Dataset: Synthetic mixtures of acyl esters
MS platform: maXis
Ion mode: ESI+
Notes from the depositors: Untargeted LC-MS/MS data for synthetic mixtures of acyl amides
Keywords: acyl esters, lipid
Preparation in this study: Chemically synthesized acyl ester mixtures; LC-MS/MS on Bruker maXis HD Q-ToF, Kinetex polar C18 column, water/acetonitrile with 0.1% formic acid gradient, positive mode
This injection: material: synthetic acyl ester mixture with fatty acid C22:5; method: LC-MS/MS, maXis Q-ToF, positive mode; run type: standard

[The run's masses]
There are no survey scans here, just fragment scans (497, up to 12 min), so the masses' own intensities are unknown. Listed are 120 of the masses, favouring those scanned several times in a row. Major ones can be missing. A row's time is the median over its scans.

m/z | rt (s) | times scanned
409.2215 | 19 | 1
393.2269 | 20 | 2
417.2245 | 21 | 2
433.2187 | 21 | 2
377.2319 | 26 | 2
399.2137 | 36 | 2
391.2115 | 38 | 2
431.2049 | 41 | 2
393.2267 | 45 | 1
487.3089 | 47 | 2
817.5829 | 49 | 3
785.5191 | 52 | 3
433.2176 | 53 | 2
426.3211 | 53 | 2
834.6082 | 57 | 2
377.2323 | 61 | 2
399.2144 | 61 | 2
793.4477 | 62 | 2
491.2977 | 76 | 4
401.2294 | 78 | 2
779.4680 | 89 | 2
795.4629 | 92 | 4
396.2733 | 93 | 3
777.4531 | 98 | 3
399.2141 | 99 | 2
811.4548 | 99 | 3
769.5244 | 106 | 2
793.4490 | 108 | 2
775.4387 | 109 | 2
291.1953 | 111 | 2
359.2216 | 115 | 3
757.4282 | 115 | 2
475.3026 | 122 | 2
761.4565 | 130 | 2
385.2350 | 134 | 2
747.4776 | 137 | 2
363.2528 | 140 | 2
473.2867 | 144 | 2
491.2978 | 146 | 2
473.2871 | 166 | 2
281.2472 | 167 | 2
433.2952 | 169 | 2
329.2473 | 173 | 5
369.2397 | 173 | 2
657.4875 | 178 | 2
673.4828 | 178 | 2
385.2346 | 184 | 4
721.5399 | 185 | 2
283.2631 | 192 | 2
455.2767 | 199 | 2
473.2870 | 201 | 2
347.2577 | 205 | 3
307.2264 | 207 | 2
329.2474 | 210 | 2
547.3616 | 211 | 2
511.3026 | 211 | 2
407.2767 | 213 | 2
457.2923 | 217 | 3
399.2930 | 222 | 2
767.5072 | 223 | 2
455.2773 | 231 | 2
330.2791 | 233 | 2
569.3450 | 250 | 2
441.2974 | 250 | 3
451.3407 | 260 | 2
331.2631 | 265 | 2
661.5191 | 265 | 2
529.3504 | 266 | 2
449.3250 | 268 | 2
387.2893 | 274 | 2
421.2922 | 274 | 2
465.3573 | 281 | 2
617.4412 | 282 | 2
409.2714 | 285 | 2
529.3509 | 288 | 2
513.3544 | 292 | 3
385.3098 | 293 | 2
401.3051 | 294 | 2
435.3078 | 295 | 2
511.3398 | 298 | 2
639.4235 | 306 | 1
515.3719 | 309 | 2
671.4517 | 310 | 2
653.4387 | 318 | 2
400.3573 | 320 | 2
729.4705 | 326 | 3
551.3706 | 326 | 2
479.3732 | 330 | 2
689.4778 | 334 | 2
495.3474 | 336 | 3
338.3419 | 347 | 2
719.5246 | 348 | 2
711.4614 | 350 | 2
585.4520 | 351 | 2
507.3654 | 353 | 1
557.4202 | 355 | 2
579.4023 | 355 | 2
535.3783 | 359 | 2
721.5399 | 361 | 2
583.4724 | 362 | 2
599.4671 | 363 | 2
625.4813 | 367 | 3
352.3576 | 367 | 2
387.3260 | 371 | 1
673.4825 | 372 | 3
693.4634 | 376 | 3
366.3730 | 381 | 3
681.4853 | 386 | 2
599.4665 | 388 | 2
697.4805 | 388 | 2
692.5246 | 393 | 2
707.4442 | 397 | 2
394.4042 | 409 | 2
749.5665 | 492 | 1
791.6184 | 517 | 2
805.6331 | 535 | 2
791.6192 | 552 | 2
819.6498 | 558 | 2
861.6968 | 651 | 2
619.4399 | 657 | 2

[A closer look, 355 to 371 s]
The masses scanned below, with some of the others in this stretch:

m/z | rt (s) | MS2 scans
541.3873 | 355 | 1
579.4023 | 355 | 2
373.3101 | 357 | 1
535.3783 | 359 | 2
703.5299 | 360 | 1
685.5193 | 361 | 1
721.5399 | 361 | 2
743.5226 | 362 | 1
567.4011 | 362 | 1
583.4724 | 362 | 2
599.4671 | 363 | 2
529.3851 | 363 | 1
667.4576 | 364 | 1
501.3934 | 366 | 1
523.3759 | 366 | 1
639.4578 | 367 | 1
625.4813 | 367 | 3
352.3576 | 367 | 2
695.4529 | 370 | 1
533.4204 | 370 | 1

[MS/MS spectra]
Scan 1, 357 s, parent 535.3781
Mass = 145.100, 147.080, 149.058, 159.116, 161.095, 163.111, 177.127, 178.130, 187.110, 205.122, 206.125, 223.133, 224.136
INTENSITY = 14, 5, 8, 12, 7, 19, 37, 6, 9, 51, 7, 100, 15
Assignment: Tentative composition C35H51O4+.
Peaks:
223.133 C13H19O3+
205.122 C13H17O2+
187.110 C13H15O+
177.127 C12H17O+
163.111 C11H15O+
161.095 C11H13O+
149.058 C9H9O2+
147.080 C10H11O+

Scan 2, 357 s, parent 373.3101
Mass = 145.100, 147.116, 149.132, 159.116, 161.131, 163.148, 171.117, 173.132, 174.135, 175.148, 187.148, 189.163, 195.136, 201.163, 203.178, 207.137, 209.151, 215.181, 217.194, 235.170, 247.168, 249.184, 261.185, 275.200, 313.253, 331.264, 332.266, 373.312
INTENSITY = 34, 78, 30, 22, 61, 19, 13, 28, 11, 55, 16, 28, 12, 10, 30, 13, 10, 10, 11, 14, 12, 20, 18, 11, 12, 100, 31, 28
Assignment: Tentative composition C25H41O2+.
Peaks:
373.312 C25H41O2+ precursor
313.253 C22H33O+
275.200 C18H27O2+
261.185 C17H25O2+
249.184 C16H25O2+
247.168 C16H23O2+
217.194 C16H25+
207.137 C13H19O2+
203.178 C15H23+
201.163 C15H21+
189.163 C14H21+
187.148 C14H19+
175.148 C13H19+
163.148 C12H19+
149.132 C11H17+

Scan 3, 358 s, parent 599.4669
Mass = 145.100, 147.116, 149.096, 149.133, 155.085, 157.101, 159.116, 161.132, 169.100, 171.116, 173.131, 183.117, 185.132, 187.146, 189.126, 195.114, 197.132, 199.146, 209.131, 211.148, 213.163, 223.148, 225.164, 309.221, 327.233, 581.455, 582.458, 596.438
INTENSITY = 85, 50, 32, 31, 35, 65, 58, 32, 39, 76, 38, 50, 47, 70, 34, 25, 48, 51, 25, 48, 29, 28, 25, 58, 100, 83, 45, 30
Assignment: Ion C38H63O5+, likely [M+H]+ of C38H62O5; structure open.
Peaks:
581.455 C38H61O4+
309.221 C22H29O+
225.164 C17H21+
223.148 C17H19+
213.163 C16H21+
211.148 C16H19+
209.131 C16H17+
199.146 C15H19+
197.132 C15H17+
189.126 C13H17O+
183.117 C14H15+
155.085 C12H11+
149.133 C11H17+
149.096 C10H13O+

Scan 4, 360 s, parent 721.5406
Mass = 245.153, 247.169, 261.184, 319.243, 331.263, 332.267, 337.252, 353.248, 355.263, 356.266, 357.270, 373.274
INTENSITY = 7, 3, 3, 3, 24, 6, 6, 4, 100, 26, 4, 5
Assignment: Ion formula C46H73O6+; adduct and structure open.
Peaks:
373.274 C24H37O3+
355.263 C24H35O2+
337.252 C24H33O+
331.263 C22H35O2+
245.153 C16H21O2+

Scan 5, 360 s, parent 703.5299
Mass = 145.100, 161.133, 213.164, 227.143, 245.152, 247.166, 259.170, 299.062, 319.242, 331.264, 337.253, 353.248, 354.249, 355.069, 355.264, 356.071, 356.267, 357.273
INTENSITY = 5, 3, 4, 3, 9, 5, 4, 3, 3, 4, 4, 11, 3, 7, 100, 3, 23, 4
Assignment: Ion formula C46H71O5+; adduct and structure open.
Peaks:
355.264 C24H35O2+
245.152 C16H21O2+

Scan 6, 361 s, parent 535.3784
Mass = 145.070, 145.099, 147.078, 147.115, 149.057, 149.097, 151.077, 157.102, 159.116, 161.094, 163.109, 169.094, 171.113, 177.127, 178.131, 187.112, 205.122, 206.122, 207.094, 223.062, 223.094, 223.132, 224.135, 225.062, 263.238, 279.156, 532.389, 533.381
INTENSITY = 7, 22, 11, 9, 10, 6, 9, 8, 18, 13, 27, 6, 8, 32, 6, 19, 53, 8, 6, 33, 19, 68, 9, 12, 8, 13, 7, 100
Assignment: No confident formula. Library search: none.

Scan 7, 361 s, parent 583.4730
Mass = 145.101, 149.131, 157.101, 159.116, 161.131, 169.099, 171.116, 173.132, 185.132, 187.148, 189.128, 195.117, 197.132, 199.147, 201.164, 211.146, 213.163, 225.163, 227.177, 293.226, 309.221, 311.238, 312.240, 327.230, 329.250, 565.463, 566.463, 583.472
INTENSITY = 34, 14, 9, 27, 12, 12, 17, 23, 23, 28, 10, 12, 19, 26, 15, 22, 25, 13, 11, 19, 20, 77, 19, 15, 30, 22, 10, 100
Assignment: Ion formula C38H63O4+; adduct and structure open.
Peaks:
583.472 C38H63O4+ precursor
327.230 C22H31O2+
309.221 C22H29O+
293.226 C22H29+
225.163 C17H21+
213.163 C16H21+
201.164 C15H21+
199.147 C15H19+
197.132 C15H17+
195.117 C15H15+

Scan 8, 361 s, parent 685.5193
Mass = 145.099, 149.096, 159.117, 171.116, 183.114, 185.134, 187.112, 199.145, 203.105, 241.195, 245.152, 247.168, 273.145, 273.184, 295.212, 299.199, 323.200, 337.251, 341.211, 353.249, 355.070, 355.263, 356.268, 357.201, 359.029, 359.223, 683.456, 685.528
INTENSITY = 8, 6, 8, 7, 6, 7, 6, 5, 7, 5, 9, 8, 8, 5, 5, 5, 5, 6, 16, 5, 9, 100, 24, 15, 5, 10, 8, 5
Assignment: Ion formula C46H69O4+; adduct and structure open. This ion alone may not settle the call.
Peaks:
355.263 C24H35O2+
341.211 C22H29O3+
337.251 C24H33O+
323.200 C22H27O2+
299.199 C20H27O2+
273.184 C18H25O2+
247.168 C16H23O2+
245.152 C16H21O2+
241.195 C18H25+
203.105 C13H15O2+
187.112 C13H15O+
149.096 C10H13O+

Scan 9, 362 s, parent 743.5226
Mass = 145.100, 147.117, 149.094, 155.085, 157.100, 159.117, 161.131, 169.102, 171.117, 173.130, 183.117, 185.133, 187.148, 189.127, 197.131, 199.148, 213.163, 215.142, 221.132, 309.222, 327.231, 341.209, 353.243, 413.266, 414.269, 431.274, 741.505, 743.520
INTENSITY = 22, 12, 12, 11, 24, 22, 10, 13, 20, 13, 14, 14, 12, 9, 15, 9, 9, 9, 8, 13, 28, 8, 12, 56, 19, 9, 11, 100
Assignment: Ion C46H72NaO6+, likely [M+Na]+ of C46H72O6; structure open. This ion alone may not settle the call.
Peaks:
743.520 C46H72NaO6+ precursor
431.274 C24H40NaO5+
353.243 C22H34NaO2+
327.231 C22H31O2+
221.132 C17H17+
215.142 C15H19O+
213.163 C16H21+
199.148 C15H19+
197.131 C15H17+
189.127 C13H17O+
187.148 C14H19+
183.117 C14H15+
155.085 C12H11+
149.094 C8H14NaO+

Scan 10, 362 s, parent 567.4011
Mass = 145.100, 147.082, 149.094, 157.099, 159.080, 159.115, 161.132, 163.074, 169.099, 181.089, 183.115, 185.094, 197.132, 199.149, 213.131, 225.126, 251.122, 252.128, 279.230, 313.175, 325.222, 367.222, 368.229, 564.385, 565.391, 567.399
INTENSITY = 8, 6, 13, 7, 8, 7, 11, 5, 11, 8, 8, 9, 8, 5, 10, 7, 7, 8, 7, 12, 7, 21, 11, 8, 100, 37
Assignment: No confident formula. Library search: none.

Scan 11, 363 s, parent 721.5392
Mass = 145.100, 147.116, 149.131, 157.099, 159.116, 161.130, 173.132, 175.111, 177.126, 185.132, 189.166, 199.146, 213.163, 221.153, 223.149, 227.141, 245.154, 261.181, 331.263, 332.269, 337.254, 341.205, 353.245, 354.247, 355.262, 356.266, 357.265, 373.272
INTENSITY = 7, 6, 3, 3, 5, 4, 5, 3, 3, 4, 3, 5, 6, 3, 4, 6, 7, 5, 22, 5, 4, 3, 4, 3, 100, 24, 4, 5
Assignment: Appears at about the same time as scan 9, and the two masses fit one molecule, C46H72O6, as [M+Na]+ there and [M+H]+ here. The ion is then C46H73O6+.
Peaks:
373.272 C24H37O3+
355.262 C24H35O2+
331.263 C22H35O2+
227.141 C16H19O+
213.163 C16H21+

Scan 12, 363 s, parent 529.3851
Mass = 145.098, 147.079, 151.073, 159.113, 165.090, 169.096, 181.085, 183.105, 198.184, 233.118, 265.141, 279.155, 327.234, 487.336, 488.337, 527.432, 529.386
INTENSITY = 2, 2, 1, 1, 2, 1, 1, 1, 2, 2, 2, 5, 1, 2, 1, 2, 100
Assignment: Precursor loses C3H6 to 487.336. No confident formula. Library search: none.

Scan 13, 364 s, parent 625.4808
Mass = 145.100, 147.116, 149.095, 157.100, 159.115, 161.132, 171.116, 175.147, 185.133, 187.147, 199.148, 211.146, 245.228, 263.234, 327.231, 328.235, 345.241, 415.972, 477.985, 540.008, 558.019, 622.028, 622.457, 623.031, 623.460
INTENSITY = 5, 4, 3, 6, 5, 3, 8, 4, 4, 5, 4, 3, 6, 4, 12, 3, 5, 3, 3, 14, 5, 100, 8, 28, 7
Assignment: No confident formula. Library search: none.

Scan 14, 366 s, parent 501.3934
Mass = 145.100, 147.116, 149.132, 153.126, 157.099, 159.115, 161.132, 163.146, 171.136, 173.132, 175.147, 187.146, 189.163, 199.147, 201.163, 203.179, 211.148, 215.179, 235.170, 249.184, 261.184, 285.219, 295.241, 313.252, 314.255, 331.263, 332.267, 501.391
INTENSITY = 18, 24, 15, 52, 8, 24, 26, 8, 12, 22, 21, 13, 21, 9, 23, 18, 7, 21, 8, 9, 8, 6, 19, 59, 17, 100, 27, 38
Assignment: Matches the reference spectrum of FA 22:5 ester of 3-hydroxydecanoic acid: C32H52O4, ion [M+H]+.
Peaks:
501.391 C32H53O4+ precursor
331.263 C22H35O2+
313.252 C22H33O+
295.241 C22H31+
285.219 C20H29O+
261.184 C17H25O2+
249.184 C16H25O2+
215.179 C16H23+
211.148 C16H19+
203.179 C15H23+
201.163 C15H21+
199.147 C15H19+
189.163 C14H21+
175.147 C13H19+
153.126 C10H17O+
149.132 C11H17+

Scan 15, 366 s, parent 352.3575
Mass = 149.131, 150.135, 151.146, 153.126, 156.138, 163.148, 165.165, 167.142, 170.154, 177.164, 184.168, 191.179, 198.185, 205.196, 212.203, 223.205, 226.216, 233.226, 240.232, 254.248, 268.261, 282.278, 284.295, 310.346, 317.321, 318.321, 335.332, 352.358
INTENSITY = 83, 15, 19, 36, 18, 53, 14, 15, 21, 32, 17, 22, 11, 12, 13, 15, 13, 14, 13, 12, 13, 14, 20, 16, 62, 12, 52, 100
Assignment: Probably FA 23:1 amide, C23H45NO, as [M+H]+.
Peaks:
352.358 C23H46NO+ precursor
310.346 C21H44N+
284.295 C18H38NO+
282.278 C18H36NO+
268.261 C17H34NO+
240.232 C15H30NO+
226.216 C14H28NO+
223.205 C15H27O+
198.185 C12H24NO+
191.179 C14H23+
170.154 C10H20NO+
167.142 C11H19O+
163.148 C12H19+
156.138 C9H18NO+
153.126 C10H17O+
149.131 C11H17+

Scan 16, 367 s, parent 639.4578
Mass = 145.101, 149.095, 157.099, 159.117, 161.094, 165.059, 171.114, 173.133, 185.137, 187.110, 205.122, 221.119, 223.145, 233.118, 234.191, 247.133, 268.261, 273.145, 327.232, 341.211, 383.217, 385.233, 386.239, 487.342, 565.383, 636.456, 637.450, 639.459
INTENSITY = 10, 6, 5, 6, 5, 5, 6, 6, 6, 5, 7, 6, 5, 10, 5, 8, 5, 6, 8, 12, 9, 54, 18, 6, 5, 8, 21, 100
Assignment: No confident formula. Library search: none.

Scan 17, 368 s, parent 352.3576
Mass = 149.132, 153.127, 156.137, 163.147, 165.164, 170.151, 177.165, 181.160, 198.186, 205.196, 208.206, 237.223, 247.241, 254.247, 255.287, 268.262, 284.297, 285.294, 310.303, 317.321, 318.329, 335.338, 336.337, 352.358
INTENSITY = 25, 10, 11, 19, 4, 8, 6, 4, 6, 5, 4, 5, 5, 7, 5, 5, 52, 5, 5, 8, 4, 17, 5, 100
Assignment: Ion formula C23H46NO+; adduct and structure open. This scan alone may not settle the call.

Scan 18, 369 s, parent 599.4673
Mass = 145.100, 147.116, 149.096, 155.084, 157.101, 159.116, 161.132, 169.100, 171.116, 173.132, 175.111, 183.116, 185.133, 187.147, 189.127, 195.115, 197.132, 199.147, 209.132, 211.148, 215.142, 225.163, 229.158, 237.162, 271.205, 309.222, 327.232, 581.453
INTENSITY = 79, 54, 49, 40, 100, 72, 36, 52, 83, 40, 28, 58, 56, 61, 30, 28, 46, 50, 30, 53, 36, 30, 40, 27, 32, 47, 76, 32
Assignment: Ion C38H63O5+, likely [M+H]+ of C38H62O5; structure open.
Peaks:
581.453 C38H61O4+
271.205 C19H27O+
229.158 C16H21O+
225.163 C17H21+
215.142 C15H19O+
211.148 C16H19+
209.132 C16H17+
199.147 C15H19+
197.132 C15H17+
189.127 C13H17O+
187.147 C14H19+
183.116 C14H15+
175.111 C12H15O+
155.084 C12H11+
149.096 C10H13O+

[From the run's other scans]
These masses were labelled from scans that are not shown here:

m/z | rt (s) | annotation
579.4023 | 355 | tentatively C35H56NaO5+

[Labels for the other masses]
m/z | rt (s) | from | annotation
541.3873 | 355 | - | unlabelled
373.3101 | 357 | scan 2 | tentatively C25H41O2+
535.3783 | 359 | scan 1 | tentatively C35H51O4+
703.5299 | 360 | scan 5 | C46H71O5+
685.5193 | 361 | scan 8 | probably C46H69O4+
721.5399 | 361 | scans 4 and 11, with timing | probably [M+H]+ of the molecule that gives 743.5226 (C46H72O6)
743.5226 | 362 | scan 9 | probably C46H72O6 [M+Na]+
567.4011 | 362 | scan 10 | unlabelled
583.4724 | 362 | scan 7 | C38H63O4+
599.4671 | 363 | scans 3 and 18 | probably C38H62O5 [M+H]+
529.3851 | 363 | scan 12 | unlabelled
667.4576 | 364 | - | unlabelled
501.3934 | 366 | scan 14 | putatively FA 22:5 ester of 3-hydroxydecanoic acid, C32H52O4 [M+H]+
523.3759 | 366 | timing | probably [M+Na]+ of the molecule that gives 501.3934 (putatively FA 22:5 ester of 3-hydroxydecanoic acid)
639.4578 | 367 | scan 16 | unlabelled
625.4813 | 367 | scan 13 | unlabelled
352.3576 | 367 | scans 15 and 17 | likely FA 23:1 amide, C23H45NO [M+H]+, usually a lab contaminant
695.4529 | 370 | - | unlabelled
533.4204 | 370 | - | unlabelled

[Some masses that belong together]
- At 362 s, 2 masses probably come from one molecule, C46H72O6: 743.5226 [M+Na]+ and 721.5399 [M+H]+.
- At 366 s, 2 masses probably come from one molecule, putatively FA 22:5 ester of 3-hydroxydecanoic acid (C32H52O4): 501.3934 [M+H]+ and 523.3759 [M+Na]+.